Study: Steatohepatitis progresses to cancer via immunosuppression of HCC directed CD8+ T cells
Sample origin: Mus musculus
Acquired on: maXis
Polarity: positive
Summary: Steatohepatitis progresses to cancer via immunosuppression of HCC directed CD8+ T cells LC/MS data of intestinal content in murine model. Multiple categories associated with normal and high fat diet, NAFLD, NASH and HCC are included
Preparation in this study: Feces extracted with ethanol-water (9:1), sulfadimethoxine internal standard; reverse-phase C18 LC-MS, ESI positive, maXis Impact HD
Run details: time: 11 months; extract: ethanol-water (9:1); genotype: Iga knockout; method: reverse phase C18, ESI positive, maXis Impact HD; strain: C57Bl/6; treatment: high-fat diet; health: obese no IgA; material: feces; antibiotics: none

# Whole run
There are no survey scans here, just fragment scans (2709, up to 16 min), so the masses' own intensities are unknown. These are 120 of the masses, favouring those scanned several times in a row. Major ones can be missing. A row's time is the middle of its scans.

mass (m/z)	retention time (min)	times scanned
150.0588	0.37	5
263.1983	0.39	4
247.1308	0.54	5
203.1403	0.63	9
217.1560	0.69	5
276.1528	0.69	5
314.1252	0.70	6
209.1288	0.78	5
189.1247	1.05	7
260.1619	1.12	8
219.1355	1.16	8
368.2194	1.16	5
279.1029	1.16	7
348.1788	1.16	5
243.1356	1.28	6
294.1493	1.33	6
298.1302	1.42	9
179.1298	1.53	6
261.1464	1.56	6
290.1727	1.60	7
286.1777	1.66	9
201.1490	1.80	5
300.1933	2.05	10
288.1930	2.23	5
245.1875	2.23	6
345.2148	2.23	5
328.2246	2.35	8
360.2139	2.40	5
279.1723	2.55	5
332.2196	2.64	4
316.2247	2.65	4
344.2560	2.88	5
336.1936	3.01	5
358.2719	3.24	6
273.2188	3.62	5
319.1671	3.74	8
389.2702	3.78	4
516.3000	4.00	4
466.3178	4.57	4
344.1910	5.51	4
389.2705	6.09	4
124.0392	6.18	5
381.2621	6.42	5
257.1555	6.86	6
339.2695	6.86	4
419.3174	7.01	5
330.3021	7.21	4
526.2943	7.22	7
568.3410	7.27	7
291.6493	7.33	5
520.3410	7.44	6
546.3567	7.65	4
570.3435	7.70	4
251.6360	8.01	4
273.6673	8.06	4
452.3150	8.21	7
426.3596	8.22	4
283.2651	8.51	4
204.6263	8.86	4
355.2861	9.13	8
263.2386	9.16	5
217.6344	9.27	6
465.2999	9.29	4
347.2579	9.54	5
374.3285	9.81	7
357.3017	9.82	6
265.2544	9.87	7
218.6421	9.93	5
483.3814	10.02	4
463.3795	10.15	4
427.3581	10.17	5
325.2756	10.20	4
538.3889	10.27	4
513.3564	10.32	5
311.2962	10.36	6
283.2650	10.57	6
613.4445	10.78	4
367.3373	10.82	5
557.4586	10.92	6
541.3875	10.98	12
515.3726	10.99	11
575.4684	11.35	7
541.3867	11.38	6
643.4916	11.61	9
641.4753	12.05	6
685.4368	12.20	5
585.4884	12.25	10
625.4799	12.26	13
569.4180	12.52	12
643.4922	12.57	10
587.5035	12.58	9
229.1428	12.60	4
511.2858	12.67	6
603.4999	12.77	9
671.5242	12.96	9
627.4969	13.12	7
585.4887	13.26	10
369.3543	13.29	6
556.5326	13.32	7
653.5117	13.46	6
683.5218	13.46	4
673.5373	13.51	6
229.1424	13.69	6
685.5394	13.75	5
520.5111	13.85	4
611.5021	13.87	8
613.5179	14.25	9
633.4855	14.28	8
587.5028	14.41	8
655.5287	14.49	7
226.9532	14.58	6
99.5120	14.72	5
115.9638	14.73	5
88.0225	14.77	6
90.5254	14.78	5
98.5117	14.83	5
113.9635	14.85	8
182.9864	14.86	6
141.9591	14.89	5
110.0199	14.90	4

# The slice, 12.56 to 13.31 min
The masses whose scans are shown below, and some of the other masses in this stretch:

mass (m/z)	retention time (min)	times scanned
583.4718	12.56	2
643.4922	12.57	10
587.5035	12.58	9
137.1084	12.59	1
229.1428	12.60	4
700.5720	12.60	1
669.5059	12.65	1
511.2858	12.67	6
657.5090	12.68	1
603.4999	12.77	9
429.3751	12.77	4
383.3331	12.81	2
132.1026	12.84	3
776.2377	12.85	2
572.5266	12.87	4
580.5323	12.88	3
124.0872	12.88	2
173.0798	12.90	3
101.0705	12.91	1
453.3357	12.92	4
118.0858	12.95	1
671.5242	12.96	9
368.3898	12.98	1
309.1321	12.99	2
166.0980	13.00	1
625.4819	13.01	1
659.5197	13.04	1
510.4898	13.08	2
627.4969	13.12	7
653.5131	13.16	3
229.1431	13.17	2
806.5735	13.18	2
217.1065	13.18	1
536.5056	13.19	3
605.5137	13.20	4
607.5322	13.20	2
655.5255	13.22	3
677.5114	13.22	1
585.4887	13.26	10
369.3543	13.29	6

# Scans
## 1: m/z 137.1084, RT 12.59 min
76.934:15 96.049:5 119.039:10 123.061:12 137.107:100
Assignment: Best ion formula, uncertain: C8H13N2+.

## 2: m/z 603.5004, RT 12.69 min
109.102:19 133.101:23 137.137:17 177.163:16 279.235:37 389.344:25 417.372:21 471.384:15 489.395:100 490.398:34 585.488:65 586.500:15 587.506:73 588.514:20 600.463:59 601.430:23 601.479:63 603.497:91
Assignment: Best ion formula, uncertain: C38H67O5+. (p = 0.88).
Ranked candidates for C38H66O5 [M+H]+:
  1-(3-hexadecanoyl-2,4,6-trihydroxyphenyl)hexadecan-1-one, CCCCCCCCCCCCCCCC(=O)c1c(O)cc(O)c(C(=O)CCCCCCCCCCCCCCC)c1O, p=12%
  not listed, p=88%
Assigned peaks:
  109.102: C8H13+
  133.101: C10H13+
  177.163: C13H21+
  389.344: C26H45O2+
  417.372: C28H49O2+
  471.384: C31H51O3+
  489.395: C31H53O4+
  585.488: C38H65O4+
  586.500: C38H66O4+•
  603.497: C38H67O5+ precursor

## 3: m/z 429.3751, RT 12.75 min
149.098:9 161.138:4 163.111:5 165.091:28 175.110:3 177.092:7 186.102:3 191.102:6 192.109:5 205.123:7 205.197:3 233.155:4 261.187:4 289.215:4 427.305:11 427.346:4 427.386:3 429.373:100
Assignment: Composition C29H49O2+; not identified further. (p = 0.95).
Assigned peaks:
  163.111: C11H15O+
  165.091: C10H13O2+
  177.092: C11H13O2+
  205.123: C13H17O2+
  233.155: C15H21O2+
  261.187: C17H25O2+
  289.215: C19H29O2+
  429.373: C29H49O2+ precursor

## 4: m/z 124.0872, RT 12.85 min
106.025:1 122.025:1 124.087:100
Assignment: Composition C6H10N3+; not identified further. A better scan would help confirm this.

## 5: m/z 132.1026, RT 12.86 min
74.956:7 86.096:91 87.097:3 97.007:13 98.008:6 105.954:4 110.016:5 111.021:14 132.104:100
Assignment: Mass differences fit CH2O2 to 86.096. Fragments with one fitting formula: 86.096 C5H12N+. Often a marker: 86.096 (leucine or isoleucine immonium); isomers are possible. Candidate ion formulas, none certain: C6H14NO2+, score 0.35.

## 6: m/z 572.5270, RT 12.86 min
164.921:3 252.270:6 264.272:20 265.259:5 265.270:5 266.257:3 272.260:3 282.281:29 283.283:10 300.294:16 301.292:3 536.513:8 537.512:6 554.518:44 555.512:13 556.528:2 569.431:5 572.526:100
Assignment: A weak lead: Cer 34:0;O4, C34H69NO5, [M+H]+. A better scan would help confirm this. (p = 0.54).
Assigned peaks:
  252.270: C17H34N+
  272.260: C16H34NO2+
  282.281: C18H36NO+
  554.518: C34H68NO4+
  572.526: C34H70NO5+ precursor

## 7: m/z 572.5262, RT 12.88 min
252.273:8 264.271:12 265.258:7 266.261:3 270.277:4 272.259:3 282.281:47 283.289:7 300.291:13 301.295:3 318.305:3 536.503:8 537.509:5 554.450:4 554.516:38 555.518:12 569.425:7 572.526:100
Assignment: Likely formula C34H69NO5 ([M+H]+, ion C34H70NO5+). (p = 0.97).
Assigned peaks:
  264.271: C18H34N+
  272.259: C16H34NO2+
  282.281: C18H36NO+
  300.291: C18H38NO2+
  536.503: C34H66NO3+
  554.516: C34H68NO4+
  572.526: C34H70NO5+ precursor

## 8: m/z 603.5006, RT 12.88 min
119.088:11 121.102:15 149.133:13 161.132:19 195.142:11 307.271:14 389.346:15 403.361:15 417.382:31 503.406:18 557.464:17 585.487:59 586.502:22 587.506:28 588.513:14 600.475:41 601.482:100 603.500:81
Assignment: Composition C38H67O5+; not identified further.

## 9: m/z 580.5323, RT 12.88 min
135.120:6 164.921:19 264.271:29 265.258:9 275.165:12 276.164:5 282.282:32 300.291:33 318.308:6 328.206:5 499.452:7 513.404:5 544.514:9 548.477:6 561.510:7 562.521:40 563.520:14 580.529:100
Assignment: Likely formula C36H69NO4 ([M+H]+, ion C36H70NO4+).

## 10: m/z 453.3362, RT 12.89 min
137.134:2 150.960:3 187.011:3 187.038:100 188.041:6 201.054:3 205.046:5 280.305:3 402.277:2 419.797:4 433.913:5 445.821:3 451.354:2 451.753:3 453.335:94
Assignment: Best ion formula, uncertain: C30H45O3+. A better scan would help confirm this. (p = 0.75).
Assigned peaks:
  187.038: C11H7O3+
  453.335: C30H45O3+ precursor

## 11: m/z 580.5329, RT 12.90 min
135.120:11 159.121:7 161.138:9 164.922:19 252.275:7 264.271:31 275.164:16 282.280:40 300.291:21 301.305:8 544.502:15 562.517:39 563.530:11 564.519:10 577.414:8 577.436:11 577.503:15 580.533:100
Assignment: Likely formula C36H69NO4 ([M+H]+, ion C36H70NO4+).

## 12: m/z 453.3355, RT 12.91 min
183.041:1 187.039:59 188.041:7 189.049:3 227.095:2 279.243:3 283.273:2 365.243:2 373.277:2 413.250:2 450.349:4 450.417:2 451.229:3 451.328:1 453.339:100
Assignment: Best ion formula, uncertain: C30H45O3+. A better scan would help confirm this. (p = 0.74).
Assigned peaks:
  187.039: C11H7O3+
  453.339: C30H45O3+ precursor

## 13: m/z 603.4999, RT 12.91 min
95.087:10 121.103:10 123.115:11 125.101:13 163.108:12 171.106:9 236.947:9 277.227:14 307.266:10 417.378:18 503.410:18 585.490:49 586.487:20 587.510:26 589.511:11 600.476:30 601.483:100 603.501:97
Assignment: Composition C38H67O5+; not identified further.

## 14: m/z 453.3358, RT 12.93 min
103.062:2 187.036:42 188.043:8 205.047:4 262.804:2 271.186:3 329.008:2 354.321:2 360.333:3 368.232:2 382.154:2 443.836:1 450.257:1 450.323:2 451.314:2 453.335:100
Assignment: Best ion formula, uncertain: C30H45O3+. A better scan would help confirm this.

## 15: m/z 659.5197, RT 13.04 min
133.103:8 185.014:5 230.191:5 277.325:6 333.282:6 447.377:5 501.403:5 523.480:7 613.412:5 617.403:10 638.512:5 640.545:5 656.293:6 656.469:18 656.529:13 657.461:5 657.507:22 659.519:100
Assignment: Best ion formula, uncertain: C39H72NaO6+. Another ion of the same compound would help confirm this.

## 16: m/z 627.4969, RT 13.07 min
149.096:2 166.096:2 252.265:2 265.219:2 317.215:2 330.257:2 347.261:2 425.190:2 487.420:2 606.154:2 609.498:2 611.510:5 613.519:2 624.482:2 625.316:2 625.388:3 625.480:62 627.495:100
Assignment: Best ion formula, uncertain: C40H67O5+. A better scan would help confirm this.

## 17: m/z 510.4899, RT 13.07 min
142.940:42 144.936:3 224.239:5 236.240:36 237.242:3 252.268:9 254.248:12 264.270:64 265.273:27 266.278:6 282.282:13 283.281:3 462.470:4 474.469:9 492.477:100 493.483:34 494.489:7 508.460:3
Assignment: Cer 18:1;O2/14:0, C32H63NO3, [M+H]+; ceramide by its class-specific fragments.
Assigned peaks:
  252.268: C17H34N+
  254.248: C16H32NO+
  264.270: C18H34N+
  462.470: C31H60NO+
  474.469: C32H60NO+
  492.477: C32H62NO2+

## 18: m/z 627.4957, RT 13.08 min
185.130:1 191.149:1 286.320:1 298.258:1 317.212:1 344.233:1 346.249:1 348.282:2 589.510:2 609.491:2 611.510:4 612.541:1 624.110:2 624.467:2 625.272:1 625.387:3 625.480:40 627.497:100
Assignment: Best ion formula, uncertain: C40H67O5+. A better scan would help confirm this.

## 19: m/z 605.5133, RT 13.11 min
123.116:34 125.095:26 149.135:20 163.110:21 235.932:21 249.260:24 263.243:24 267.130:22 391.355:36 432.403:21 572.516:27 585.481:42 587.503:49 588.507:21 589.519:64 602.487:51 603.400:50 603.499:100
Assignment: Best ion formula, uncertain: C38H69O5+. A better scan would help confirm this.

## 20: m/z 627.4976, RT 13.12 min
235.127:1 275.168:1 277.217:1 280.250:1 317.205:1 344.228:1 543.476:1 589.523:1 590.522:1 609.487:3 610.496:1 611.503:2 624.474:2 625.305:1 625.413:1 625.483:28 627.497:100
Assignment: Best ion formula, uncertain: C40H67O5+. A better scan would help confirm this.

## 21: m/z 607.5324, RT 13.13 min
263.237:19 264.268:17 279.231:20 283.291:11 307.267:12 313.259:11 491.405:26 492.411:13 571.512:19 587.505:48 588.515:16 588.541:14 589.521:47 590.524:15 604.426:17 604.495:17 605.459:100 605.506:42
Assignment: Best ion formula, uncertain: C38H71O5+.

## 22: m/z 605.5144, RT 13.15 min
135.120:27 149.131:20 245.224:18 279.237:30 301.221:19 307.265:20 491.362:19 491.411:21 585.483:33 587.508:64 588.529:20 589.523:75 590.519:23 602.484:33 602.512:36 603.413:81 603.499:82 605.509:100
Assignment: Composition C38H69O5+; not identified further. A better scan would help confirm this.

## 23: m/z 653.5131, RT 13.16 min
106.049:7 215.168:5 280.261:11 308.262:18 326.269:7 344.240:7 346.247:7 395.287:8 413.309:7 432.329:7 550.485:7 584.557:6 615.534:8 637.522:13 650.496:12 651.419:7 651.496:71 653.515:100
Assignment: Best ion formula, uncertain: C37H69N2O7+.

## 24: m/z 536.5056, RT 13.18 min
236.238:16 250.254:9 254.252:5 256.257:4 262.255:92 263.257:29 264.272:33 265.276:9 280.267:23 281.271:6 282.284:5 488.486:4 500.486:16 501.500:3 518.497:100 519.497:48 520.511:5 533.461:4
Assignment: Likely formula C34H65NO3 ([M+H]+, ion C34H66NO3+). (p = 0.97). Likely class: Sphingolipids.
Assigned peaks:
  236.238: C16H30N+
  250.254: C17H32N+
  262.255: C18H32N+
  500.486: C34H62NO+
  518.497: C34H64NO2+

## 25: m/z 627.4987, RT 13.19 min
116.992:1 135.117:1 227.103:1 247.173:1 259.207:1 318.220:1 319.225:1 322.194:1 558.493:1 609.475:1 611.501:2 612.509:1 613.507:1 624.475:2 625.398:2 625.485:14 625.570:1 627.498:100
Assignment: Best ion formula, uncertain: C40H67O5+. A better scan would help confirm this.

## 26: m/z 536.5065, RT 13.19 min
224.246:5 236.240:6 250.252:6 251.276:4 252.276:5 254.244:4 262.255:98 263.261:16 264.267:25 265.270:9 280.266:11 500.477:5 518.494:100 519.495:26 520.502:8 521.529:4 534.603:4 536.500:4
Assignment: Composition C34H66NO3+; not identified further. A better scan would help confirm this.

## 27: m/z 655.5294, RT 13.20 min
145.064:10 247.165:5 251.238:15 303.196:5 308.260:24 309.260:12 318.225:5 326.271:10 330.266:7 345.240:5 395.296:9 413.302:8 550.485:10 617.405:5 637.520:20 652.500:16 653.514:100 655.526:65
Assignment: Likely formula C37H70N2O7 ([M+H]+, ion C37H71N2O7+).

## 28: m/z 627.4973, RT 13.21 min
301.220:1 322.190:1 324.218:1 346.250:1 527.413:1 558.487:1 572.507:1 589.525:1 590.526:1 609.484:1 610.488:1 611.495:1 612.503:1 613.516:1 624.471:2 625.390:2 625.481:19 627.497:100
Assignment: Best ion formula, uncertain: C40H67O5+. A better scan would help confirm this.

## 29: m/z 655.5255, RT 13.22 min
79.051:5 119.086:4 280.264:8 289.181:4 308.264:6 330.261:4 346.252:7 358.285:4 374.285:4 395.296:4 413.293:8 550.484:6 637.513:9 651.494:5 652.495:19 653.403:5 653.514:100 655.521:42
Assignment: Composition C37H71N2O7+; not identified further. A better scan would help confirm this.

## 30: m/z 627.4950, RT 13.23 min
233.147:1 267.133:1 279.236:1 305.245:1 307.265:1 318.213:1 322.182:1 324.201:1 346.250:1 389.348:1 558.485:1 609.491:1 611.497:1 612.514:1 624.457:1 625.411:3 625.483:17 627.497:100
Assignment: Best ion formula, uncertain: C38H68NaO5+. Another ion of the same compound would help confirm this.

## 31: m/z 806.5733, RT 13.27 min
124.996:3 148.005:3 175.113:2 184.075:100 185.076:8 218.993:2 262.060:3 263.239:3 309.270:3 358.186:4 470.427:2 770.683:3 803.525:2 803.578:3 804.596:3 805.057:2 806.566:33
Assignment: PC 38:6, C46H80NO8P, [M+H]+; phosphatidylcholine by its class-specific fragments.

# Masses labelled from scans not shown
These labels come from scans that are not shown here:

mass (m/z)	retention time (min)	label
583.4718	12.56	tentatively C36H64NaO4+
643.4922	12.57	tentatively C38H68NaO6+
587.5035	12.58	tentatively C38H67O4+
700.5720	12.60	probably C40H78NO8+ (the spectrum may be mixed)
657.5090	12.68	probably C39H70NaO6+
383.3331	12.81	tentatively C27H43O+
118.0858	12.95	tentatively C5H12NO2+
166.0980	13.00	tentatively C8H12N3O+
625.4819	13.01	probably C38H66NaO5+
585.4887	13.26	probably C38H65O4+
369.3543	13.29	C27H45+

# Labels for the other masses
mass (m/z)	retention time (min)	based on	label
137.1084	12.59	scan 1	tentatively C8H13N2+
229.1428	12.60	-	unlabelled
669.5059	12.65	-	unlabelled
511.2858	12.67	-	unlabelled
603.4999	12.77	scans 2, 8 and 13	tentatively C38H67O5+
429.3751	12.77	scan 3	C29H49O2+
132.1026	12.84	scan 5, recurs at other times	unlabelled (perhaps background, or a peak's tail)
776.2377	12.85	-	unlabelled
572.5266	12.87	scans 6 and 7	tentatively Cer 34:0;O4, C34H69NO5 [M+H]+
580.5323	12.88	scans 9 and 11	probably C36H69NO4 [M+H]+
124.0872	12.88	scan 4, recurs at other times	probably C6H10N3+ (perhaps background, or a peak's tail)
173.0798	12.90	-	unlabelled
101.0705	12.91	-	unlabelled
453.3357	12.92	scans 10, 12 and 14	tentatively C30H45O3+
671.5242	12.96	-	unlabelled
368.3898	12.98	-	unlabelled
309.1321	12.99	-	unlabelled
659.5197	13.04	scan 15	tentatively C39H72NaO6+
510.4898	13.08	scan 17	Cer 18:1;O2/14:0, C32H63NO3 [M+H]+
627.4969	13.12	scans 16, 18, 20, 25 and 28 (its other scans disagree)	tentatively C40H67O5+
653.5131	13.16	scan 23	tentatively C37H69N2O7+
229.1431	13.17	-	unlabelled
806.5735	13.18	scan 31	PC 38:6, C46H80NO8P [M+H]+
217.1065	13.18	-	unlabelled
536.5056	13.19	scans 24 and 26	probably C34H65NO3 [M+H]+
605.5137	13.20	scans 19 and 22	tentatively C38H69O5+
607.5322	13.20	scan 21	tentatively C38H71O5+
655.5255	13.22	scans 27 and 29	probably C37H70N2O7 [M+H]+
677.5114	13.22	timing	probably [M+Na]+ of the molecule that gives 655.5255 (C37H70N2O7)

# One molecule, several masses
- At 13.22 min, 2 masses probably come from one molecule, C37H70N2O7: 655.5255 [M+H]+ and 677.5114 [M+Na]+.